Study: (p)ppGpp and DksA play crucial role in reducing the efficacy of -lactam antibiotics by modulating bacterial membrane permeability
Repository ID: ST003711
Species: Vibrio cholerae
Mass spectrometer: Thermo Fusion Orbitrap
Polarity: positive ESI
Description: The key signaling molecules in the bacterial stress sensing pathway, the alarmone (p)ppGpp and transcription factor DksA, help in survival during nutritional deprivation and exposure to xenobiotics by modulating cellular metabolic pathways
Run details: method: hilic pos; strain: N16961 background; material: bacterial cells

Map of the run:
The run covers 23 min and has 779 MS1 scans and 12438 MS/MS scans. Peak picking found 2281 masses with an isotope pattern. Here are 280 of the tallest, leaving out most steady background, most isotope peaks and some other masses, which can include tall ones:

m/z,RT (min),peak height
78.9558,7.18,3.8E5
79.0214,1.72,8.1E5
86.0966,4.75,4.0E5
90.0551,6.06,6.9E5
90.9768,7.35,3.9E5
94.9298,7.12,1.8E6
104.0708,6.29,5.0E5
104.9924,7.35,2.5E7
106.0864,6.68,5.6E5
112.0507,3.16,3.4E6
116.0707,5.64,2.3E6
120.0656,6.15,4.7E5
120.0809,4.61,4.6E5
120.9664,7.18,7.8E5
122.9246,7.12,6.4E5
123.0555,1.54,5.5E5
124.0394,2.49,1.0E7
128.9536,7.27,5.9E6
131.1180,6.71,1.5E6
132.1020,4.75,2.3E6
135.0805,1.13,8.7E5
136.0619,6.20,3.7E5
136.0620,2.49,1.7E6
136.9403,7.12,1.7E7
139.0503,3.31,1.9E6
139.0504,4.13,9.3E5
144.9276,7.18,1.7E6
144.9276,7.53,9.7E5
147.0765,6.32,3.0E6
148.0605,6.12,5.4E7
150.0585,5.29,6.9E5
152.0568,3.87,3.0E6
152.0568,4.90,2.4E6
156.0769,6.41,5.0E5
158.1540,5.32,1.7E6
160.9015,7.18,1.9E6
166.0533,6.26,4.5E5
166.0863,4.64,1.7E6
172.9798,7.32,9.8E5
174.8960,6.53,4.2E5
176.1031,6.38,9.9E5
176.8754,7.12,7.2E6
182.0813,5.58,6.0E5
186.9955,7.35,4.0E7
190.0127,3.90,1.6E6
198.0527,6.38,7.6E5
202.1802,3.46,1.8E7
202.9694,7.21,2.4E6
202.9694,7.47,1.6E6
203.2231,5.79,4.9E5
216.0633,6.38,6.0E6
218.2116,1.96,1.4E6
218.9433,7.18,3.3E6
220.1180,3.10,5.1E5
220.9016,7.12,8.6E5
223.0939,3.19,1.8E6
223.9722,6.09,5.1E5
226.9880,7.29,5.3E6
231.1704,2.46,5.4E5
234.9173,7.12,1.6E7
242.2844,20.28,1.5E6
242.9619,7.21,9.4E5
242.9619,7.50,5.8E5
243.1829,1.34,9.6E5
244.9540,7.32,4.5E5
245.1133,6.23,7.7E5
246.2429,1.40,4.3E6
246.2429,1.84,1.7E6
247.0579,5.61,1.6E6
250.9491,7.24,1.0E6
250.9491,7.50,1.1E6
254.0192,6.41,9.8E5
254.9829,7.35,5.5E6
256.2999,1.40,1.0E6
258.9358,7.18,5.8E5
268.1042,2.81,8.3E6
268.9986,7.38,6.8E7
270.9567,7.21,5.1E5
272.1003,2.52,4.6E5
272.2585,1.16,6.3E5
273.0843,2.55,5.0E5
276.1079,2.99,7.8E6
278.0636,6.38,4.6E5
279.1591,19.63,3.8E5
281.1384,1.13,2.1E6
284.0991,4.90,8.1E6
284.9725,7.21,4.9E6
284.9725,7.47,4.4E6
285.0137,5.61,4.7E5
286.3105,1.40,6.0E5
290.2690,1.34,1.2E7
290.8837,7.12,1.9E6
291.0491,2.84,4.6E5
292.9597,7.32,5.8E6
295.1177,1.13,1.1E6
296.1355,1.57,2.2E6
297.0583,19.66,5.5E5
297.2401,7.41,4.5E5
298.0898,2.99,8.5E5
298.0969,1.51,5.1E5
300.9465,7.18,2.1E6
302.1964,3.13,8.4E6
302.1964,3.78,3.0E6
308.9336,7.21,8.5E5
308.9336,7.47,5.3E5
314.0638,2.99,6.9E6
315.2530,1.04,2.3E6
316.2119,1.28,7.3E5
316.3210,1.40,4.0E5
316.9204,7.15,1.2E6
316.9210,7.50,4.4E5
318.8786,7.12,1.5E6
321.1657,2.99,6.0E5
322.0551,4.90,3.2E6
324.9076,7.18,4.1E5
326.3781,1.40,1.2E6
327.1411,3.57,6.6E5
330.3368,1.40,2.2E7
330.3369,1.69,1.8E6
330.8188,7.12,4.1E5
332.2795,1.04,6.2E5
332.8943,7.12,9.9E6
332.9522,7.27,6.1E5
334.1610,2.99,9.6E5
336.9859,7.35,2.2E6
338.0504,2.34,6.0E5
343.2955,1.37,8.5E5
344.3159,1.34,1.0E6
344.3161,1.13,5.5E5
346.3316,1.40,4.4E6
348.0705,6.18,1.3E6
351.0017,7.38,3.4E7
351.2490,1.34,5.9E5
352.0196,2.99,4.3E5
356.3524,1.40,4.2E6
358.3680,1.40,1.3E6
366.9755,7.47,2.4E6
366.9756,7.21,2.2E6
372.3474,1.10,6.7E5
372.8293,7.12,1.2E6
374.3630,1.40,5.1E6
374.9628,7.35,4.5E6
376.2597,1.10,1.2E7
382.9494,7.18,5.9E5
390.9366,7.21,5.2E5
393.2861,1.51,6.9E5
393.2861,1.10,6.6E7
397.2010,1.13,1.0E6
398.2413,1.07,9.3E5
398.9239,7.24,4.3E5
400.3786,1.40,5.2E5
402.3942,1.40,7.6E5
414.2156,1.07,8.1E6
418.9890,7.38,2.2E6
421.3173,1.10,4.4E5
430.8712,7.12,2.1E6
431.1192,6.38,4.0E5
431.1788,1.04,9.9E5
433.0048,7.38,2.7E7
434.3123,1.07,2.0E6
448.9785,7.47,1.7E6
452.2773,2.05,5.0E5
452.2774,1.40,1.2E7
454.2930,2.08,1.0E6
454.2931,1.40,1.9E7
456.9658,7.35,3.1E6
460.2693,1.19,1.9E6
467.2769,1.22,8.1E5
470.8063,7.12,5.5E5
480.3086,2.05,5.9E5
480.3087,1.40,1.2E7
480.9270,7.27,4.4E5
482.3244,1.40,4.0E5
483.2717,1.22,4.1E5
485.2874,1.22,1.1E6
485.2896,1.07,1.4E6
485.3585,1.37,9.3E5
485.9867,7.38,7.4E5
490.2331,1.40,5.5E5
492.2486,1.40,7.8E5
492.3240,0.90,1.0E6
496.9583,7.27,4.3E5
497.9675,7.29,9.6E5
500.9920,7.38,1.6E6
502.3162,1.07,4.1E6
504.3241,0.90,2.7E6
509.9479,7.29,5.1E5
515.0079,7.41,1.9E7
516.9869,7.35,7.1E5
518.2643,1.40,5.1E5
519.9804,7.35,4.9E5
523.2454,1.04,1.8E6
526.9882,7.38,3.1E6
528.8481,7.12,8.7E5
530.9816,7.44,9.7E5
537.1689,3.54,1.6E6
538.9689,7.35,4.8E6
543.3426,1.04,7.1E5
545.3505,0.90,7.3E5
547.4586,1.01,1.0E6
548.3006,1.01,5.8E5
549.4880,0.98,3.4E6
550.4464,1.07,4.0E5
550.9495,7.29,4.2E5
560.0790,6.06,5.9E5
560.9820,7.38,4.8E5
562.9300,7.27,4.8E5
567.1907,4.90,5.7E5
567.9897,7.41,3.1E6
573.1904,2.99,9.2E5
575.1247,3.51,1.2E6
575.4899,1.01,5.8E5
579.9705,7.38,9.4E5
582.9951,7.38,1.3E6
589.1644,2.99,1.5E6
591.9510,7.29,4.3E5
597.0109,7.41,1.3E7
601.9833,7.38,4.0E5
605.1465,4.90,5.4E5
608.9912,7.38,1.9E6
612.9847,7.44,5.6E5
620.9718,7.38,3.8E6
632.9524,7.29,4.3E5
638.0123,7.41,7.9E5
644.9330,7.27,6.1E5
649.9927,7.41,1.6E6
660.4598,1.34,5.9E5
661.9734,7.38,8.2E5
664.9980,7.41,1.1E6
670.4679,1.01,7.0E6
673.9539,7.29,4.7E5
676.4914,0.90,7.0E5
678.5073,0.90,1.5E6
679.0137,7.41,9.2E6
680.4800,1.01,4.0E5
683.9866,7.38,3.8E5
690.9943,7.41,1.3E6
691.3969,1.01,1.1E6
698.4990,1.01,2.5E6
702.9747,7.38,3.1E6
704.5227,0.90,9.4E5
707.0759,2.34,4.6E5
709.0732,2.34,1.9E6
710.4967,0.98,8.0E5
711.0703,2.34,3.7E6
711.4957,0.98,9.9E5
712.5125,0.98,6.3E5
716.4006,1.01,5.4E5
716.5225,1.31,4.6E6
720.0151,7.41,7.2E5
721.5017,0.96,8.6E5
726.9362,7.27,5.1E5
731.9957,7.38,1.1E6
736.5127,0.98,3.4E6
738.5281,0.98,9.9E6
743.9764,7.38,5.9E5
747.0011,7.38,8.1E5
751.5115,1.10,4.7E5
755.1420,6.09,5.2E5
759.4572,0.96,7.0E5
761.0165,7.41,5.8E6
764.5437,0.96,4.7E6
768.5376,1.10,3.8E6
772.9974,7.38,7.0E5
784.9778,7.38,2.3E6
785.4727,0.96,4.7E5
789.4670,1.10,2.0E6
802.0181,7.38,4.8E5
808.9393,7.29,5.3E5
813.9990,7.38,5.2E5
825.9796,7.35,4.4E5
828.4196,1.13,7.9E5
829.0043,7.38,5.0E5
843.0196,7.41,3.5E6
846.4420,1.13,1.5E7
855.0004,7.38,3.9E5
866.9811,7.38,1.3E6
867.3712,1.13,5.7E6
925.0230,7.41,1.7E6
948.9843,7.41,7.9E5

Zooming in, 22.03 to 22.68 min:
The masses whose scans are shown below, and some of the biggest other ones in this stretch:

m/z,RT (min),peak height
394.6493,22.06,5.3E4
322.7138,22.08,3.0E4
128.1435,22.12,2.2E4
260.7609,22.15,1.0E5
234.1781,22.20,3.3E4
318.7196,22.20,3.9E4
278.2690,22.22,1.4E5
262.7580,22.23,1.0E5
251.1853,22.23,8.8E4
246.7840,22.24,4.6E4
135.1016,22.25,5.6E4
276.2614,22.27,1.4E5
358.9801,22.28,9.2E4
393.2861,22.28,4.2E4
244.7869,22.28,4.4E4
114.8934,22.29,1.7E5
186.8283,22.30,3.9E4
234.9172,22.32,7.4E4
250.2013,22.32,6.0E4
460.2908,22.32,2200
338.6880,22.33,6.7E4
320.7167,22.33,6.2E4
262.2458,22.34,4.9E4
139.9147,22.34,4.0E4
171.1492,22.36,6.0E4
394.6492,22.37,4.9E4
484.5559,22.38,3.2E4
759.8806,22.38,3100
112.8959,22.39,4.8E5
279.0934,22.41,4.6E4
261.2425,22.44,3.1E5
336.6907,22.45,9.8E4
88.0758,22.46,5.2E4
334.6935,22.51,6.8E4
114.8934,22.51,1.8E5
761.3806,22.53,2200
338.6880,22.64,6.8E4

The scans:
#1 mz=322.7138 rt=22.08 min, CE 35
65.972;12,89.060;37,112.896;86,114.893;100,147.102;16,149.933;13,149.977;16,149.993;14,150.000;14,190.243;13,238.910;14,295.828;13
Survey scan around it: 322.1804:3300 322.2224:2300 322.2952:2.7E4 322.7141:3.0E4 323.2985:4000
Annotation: Likely inorganic or metal-containing ion. Confidence 0.80. The spectrum may be mixed.

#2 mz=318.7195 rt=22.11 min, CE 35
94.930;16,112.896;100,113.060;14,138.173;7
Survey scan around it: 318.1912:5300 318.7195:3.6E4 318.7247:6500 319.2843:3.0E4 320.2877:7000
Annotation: Likely inorganic or metal-containing ion. Confidence 0.80. The spectrum may be mixed.

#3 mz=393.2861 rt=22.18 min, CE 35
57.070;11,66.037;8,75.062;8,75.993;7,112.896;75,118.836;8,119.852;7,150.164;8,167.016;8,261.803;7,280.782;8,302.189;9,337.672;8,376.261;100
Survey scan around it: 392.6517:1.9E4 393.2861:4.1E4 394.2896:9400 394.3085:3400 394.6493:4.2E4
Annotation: [M+NH4]+ of C21H33N3O3; best candidate, uncertain: CC(C)(C)C(=O)Nc1cc(NC(=O)C(C)(C)C)cc(NC(=O)C(C)(C)C)c1. Confidence 0.56. Class: Benzene and substituted derivatives. A better scan would help confirm this.
Ranked candidates for C21H33N3O3 [M+NH4]+: CC(C)(C)C(=O)Nc1cc(NC(=O)C(C)(C)C)cc(NC(=O)C(C)(C)C)c1 56%; not listed 44%
Peaks: 376.261 = C21H34N3O3+ (NH3 lost); 57.070 = C4H9+

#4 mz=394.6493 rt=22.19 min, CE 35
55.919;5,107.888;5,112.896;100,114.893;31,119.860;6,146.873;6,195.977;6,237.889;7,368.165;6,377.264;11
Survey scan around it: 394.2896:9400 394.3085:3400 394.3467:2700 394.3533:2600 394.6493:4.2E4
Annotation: Likely inorganic or metal-containing ion. A better scan would help confirm this. Confidence 0.78.

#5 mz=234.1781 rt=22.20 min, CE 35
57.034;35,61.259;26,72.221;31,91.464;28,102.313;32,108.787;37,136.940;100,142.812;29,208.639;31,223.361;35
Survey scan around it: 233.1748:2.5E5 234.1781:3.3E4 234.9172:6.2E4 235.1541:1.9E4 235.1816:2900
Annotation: The ion is C12H25O4+. The selected precursor is its M+1 isotope peak. The spectrum may be mixed.

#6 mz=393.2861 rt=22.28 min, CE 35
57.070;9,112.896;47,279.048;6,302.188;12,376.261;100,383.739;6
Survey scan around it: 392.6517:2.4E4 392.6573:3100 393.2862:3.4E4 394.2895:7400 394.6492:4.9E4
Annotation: Tentatively CC(C)(C)C(=O)Nc1cc(NC(=O)C(C)(C)C)cc(NC(=O)C(C)(C)C)c1 or a related isomer (C21H33N3O3, [M+NH4]+). Confidence 0.51. Class: Benzene and substituted derivatives.
Ranked candidates for C21H33N3O3 [M+NH4]+: CC(C)(C)C(=O)Nc1cc(NC(=O)C(C)(C)C)cc(NC(=O)C(C)(C)C)c1 43%; not listed 57%
Peaks: 376.261 = C21H34N3O3+ (NH3 lost); 57.070 = C4H9+

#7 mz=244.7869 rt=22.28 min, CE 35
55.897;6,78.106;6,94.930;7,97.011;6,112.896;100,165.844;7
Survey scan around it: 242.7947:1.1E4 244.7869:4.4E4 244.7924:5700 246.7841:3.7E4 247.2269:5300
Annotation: Likely inorganic or metal-containing ion. Confidence 0.65.

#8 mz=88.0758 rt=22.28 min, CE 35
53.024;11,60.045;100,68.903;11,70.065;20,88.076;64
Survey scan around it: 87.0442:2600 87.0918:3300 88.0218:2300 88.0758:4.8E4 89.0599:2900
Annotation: C4H10NO+; most likely C4H9NO as [M+H]+. No structure assigned. Confidence 0.84.
Peaks: 88.076 = precursor; 70.065 = C4H8N+ (H2O lost); 60.045 = C2H6NO+ (C2H4 lost)

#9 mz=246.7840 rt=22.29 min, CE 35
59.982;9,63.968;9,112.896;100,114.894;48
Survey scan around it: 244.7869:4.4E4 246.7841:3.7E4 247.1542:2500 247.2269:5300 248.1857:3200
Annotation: Likely inorganic or metal-containing ion. A better scan would help confirm this. Confidence 0.78.

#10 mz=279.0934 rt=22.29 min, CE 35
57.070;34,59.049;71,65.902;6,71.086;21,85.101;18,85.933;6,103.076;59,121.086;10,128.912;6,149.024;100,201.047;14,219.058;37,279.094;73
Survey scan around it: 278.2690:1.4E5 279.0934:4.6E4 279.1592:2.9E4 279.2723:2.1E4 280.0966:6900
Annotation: Tentative composition C18H16OP+. The spectrum may be mixed.

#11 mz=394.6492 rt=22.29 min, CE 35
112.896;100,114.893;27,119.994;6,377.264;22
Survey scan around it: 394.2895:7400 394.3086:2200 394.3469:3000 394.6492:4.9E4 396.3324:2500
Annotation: Likely inorganic or metal-containing ion. A better scan would help confirm this. Confidence 0.78.

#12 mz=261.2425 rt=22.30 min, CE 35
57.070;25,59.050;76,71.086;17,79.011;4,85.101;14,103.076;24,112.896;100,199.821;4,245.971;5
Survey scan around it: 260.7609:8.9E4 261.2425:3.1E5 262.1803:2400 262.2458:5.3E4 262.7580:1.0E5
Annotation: C15H33O3+; most likely C15H32O3 as [M+H]+. No structure assigned. Confidence 0.95.
Ranked candidates for C15H32O3 [M+H]+: 1-[2-(2-methoxyethoxy)ethoxy]decane, CCCCCCCCCCOCCOCCOC 45%; not listed 55%
Peaks: 103.076 = C5H11O2+ (C10H22O lost); 85.101 = C6H13+ (C9H20O3 lost); 71.086 = C5H11+ (C10H22O3 lost); 59.050 = C3H7O+; 57.070 = C4H9+

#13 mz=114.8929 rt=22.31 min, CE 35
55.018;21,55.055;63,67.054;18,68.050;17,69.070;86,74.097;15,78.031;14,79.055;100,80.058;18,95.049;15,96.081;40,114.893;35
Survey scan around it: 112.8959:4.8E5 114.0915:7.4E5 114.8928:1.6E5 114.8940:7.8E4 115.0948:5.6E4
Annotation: No formula scored well. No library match.

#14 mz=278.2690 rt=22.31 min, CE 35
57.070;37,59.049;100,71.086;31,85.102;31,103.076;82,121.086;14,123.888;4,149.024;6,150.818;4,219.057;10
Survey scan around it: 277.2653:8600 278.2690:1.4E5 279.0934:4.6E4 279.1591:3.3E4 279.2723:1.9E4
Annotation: Tentatively 1-[2-(2-methoxyethoxy)ethoxy]decane, CCCCCCCCCCOCCOCCOC or a related isomer (C15H32O3, [M+NH4]+). Confidence 0.52. Class: Organooxygen compounds.
Peaks: 121.086 = C5H13O3+ (C10H23N lost); 103.076 = C5H11O2+; 85.102 = C6H13+; 71.086 = C5H11+; 59.049 = C3H7O+; 57.070 = C4H9+

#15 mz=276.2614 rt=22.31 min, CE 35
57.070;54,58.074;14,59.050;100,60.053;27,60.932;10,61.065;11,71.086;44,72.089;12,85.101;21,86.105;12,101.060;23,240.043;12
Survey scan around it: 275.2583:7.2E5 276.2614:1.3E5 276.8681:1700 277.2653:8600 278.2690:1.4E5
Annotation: C16H35O3+; most likely C16H34O3 as [M+H]+. No structure assigned. The selected precursor is its M+1 isotope peak. Confidence 0.92.

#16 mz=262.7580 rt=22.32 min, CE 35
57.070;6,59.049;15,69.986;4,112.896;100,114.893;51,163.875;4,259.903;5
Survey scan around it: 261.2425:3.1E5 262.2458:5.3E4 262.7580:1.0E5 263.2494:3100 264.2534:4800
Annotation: Likely inorganic or metal-containing ion. A better scan would help confirm this. Confidence 0.78.

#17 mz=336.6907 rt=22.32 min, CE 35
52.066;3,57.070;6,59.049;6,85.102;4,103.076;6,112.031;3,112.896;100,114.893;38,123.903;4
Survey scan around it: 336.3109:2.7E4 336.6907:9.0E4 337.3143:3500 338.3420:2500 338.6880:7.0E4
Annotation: Likely inorganic or metal-containing ion. Confidence 0.80.

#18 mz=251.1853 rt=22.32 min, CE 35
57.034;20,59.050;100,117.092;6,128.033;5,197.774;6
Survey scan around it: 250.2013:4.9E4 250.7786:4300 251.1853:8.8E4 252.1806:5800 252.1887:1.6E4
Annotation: [M+H]+ of C12H26O5; best candidate, uncertain: Tetrapropylene glycol, CC(O)COC(C)COC(C)COC(C)CO. Confidence 0.53. Class: Organooxygen compounds.
Ranked candidates for C12H26O5 [M+H]+: Tetrapropylene glycol, CC(O)COC(C)COC(C)COC(C)CO 53%; CC(O)COC(C)COCC(C)OCC(C)O 6%; 1-[2-[2-(2-hydroxypropoxy)propoxy]propoxy]propan-2-ol, CC(O)COCC(C)OCC(C)OCC(C)O 5%; CC(O)COCC(C)OC(C)COCC(C)O 5%; 3-[3-[3-(3-hydroxypropoxy)propoxy]propoxy]propan-1-ol, OCCCOCCCOCCCOCCCO 5%; not listed 26%
Peaks: 117.092 = C6H13O2+ (C6H14O3 lost); 59.050 = C3H7O+ (C9H20O4 lost); 57.034 = C3H5O+

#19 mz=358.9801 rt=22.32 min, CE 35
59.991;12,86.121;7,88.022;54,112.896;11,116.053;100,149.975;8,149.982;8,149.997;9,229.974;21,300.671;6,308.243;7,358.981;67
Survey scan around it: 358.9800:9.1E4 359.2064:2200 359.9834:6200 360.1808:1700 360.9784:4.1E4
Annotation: Likely aluminium adduct ion: AlC15H8O7S+. Confidence 0.62.

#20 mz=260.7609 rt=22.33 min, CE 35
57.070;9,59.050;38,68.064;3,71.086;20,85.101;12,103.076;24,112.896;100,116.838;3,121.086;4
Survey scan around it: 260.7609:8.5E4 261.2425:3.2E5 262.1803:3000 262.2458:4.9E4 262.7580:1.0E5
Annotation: No formula scored well. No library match. The spectrum may be mixed.

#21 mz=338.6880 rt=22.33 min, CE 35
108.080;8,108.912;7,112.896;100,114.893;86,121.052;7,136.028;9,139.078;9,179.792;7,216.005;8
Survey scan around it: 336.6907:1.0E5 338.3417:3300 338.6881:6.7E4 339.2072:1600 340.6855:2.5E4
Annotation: Likely inorganic or metal-containing ion. Confidence 0.65.

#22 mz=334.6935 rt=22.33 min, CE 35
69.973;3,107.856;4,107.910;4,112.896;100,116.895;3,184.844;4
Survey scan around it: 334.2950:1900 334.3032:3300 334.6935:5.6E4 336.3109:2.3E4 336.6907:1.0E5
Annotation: Likely inorganic or metal-containing ion. Confidence 0.65.

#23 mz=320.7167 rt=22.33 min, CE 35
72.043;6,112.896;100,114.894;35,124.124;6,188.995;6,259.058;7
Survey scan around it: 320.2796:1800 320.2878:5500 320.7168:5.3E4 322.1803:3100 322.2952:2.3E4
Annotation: Likely inorganic or metal-containing ion. A better scan would help confirm this. Confidence 0.78.

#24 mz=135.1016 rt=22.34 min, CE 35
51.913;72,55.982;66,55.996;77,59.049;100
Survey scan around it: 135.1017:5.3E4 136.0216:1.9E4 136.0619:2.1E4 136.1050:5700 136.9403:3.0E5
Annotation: C6H15O3+; most likely C6H14O3 as [M+H]+. No structure assigned. Much of the strong signal is not assigned to this ion.

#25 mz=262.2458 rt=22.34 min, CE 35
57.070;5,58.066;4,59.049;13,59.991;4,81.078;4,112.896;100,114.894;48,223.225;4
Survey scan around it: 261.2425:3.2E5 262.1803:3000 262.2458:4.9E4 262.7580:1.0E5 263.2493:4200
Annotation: The ion is C15H33O3+. The selected precursor is its M+1 isotope peak. The spectrum may be mixed.

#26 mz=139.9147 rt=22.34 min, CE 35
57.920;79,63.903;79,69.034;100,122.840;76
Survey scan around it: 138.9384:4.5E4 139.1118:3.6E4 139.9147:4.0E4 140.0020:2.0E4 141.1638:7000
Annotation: Likely inorganic or metal-containing ion. Confidence 0.65.

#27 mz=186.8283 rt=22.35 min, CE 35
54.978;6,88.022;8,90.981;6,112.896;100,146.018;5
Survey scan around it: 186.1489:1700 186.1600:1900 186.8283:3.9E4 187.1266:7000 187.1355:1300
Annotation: Likely inorganic or metal-containing ion. Confidence 0.65.

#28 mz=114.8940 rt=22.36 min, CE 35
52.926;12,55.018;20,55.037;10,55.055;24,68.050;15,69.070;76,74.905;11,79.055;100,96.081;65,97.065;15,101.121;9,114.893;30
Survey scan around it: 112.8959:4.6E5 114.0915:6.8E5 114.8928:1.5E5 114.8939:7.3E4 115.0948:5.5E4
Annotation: No formula scored well. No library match.

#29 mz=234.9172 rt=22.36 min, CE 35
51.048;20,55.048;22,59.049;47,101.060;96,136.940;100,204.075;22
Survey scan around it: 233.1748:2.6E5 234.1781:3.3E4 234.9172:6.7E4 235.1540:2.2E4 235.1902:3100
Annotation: Losses from the precursor: H3PO4 to 136.940. No formula scored well. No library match.

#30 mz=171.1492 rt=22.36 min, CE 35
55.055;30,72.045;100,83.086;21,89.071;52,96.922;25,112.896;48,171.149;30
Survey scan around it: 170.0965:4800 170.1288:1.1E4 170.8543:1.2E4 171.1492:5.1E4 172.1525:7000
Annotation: [M+H]+ of C9H18N2O; best candidate, uncertain: 3-Cyclohexyl-1,1-dimethylurea, CN(C)C(=O)NC1CCCCC1. Confidence 0.60.
Ranked candidates for C9H18N2O [M+H]+: 3-Cyclohexyl-1,1-dimethylurea, CN(C)C(=O)NC1CCCCC1 60%; N,N,4,4,6-pentamethyl-5,6-dihydro-1,3-oxazin-2-amine, CC1CC(C)(C)N=C(N(C)C)O1 5%; not listed 35%
Peaks: 171.149 = precursor; 89.071 = C3H9N2O+ (C6H10 lost); 83.086 = C6H11+ (C3H8N2O lost); 72.045 = C3H6NO+ (C6H13N lost); 55.055 = C4H7+ (C5H12N2O lost)

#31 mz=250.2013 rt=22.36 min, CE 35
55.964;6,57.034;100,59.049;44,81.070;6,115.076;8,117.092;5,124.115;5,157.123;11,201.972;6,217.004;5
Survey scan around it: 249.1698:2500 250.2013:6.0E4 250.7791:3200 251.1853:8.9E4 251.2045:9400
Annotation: Tentative composition C12H28NO4+. Confidence 0.67.
Ranked candidates for C12H24O4 [M+NH4]+: C=CCOCC(C)OCC(C)OCC(C)O 31%; 2-[2-(2-prop-2-enoxypropoxy)propoxy]propan-1-ol, C=CCOC(C)COC(C)COC(C)CO 5%; not listed 64%
Peaks: 157.123 = C9H17O2+; 117.092 = C6H13O2+ (C6H15NO2 lost); 115.076 = C6H11O2+; 81.070 = C6H9+; 59.049 = C3H7O+ (C9H21NO3 lost); 57.034 = C3H5O+

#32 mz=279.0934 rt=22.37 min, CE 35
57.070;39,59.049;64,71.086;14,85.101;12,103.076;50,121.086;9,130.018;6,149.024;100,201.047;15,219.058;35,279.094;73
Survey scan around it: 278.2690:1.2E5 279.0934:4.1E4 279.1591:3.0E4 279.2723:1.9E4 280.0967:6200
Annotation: Tentative composition C18H16OP+. The spectrum may be mixed.

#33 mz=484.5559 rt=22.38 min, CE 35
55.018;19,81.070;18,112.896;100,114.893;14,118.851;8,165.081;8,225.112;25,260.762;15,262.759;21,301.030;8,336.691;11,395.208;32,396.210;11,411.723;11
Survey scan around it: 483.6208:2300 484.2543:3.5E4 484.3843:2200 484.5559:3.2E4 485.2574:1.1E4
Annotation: No formula scored well. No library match. The spectrum may be mixed.

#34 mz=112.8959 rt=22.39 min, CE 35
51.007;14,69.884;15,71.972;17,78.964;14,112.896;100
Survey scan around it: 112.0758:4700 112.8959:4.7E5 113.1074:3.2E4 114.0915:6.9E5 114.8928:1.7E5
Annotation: Likely inorganic or metal-containing ion. Confidence 0.65.

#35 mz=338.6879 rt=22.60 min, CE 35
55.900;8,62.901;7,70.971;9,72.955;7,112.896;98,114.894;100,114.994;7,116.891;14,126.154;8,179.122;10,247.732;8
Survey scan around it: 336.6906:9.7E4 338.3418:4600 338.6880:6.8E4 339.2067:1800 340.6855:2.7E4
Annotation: Likely inorganic or metal-containing ion. A better scan would help confirm this. Confidence 0.78.

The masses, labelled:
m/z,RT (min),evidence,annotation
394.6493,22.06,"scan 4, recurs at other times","probably an inorganic or metal-containing ion (perhaps background, or a peak's tail)"
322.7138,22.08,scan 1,probably an inorganic or metal-containing ion
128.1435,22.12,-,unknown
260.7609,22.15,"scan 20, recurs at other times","unknown (perhaps background, or a peak's tail)"
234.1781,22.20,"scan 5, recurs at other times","perhaps an isotope peak of C12H25O4+ (perhaps background, or a peak's tail)"
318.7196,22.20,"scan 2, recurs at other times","probably an inorganic or metal-containing ion (perhaps background, or a peak's tail)"
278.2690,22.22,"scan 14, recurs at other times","tentatively 1-[2-(2-methoxyethoxy)ethoxy]decane or an isomer, C15H32O3 [M+NH4]+, usually a lab contaminant (perhaps background, or a peak's tail)"
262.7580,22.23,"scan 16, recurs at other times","probably an inorganic or metal-containing ion (perhaps background, or a peak's tail)"
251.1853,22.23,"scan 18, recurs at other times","tentatively Tetrapropylene glycol, C12H26O5 [M+H]+, usually a lab contaminant (perhaps background, or a peak's tail)"
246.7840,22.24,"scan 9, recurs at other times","probably an inorganic or metal-containing ion (perhaps background, or a peak's tail)"
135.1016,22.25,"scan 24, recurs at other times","probably C6H14O3 [M+H]+ (the spectrum may be mixed) (perhaps background, or a peak's tail)"
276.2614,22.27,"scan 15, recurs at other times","perhaps an isotope peak of C16H35O3+ (perhaps background, or a peak's tail)"
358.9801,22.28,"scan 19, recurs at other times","probably an aluminium adduct ion (perhaps background, or a peak's tail)"
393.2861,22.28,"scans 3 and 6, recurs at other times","tentatively CC(C)(C)C(=O)Nc1cc(NC(=O)C(C)(C)C)cc(NC(=O)C(C)(C)C)c1, C21H33N3O3 [M+NH4]+, usually a lab contaminant (perhaps background, or a peak's tail)"
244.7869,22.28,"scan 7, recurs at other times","probably an inorganic or metal-containing ion (perhaps background, or a peak's tail)"
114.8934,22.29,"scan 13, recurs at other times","unknown (perhaps background, or a peak's tail)"
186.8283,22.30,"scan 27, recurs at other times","probably an inorganic or metal-containing ion (perhaps background, or a peak's tail)"
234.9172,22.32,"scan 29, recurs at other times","unknown (perhaps background, or a peak's tail)"
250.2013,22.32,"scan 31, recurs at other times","tentatively C12H28NO4+ (perhaps background, or a peak's tail)"
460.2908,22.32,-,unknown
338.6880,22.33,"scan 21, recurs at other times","probably an inorganic or metal-containing ion (perhaps background, or a peak's tail)"
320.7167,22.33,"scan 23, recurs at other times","probably an inorganic or metal-containing ion (perhaps background, or a peak's tail)"
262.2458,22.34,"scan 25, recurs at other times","perhaps an isotope peak of C15H33O3+ (perhaps background, or a peak's tail)"
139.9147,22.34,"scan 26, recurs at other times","probably an inorganic or metal-containing ion (perhaps background, or a peak's tail)"
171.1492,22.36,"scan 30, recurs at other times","tentatively 3-Cyclohexyl-1,1-dimethylurea, C9H18N2O [M+H]+ (perhaps background, or a peak's tail)"
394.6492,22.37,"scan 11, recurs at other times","probably an inorganic or metal-containing ion (perhaps background, or a peak's tail)"
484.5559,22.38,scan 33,unknown
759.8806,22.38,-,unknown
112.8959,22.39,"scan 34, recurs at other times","probably an inorganic or metal-containing ion (perhaps background, or a peak's tail)"
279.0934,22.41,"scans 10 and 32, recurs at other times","tentatively C18H16OP+ (the spectrum may be mixed) (perhaps background, or a peak's tail)"
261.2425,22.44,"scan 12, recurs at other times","probably C15H32O3 [M+H]+ (perhaps background, or a peak's tail)"
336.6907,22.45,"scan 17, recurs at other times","probably an inorganic or metal-containing ion (perhaps background, or a peak's tail)"
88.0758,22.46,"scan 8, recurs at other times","probably C4H9NO [M+H]+ (perhaps background, or a peak's tail)"
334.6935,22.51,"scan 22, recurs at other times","probably an inorganic or metal-containing ion (perhaps background, or a peak's tail)"
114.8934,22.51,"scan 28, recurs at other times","unknown (perhaps background, or a peak's tail)"
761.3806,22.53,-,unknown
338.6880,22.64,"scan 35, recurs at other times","probably an inorganic or metal-containing ion (perhaps background, or a peak's tail)"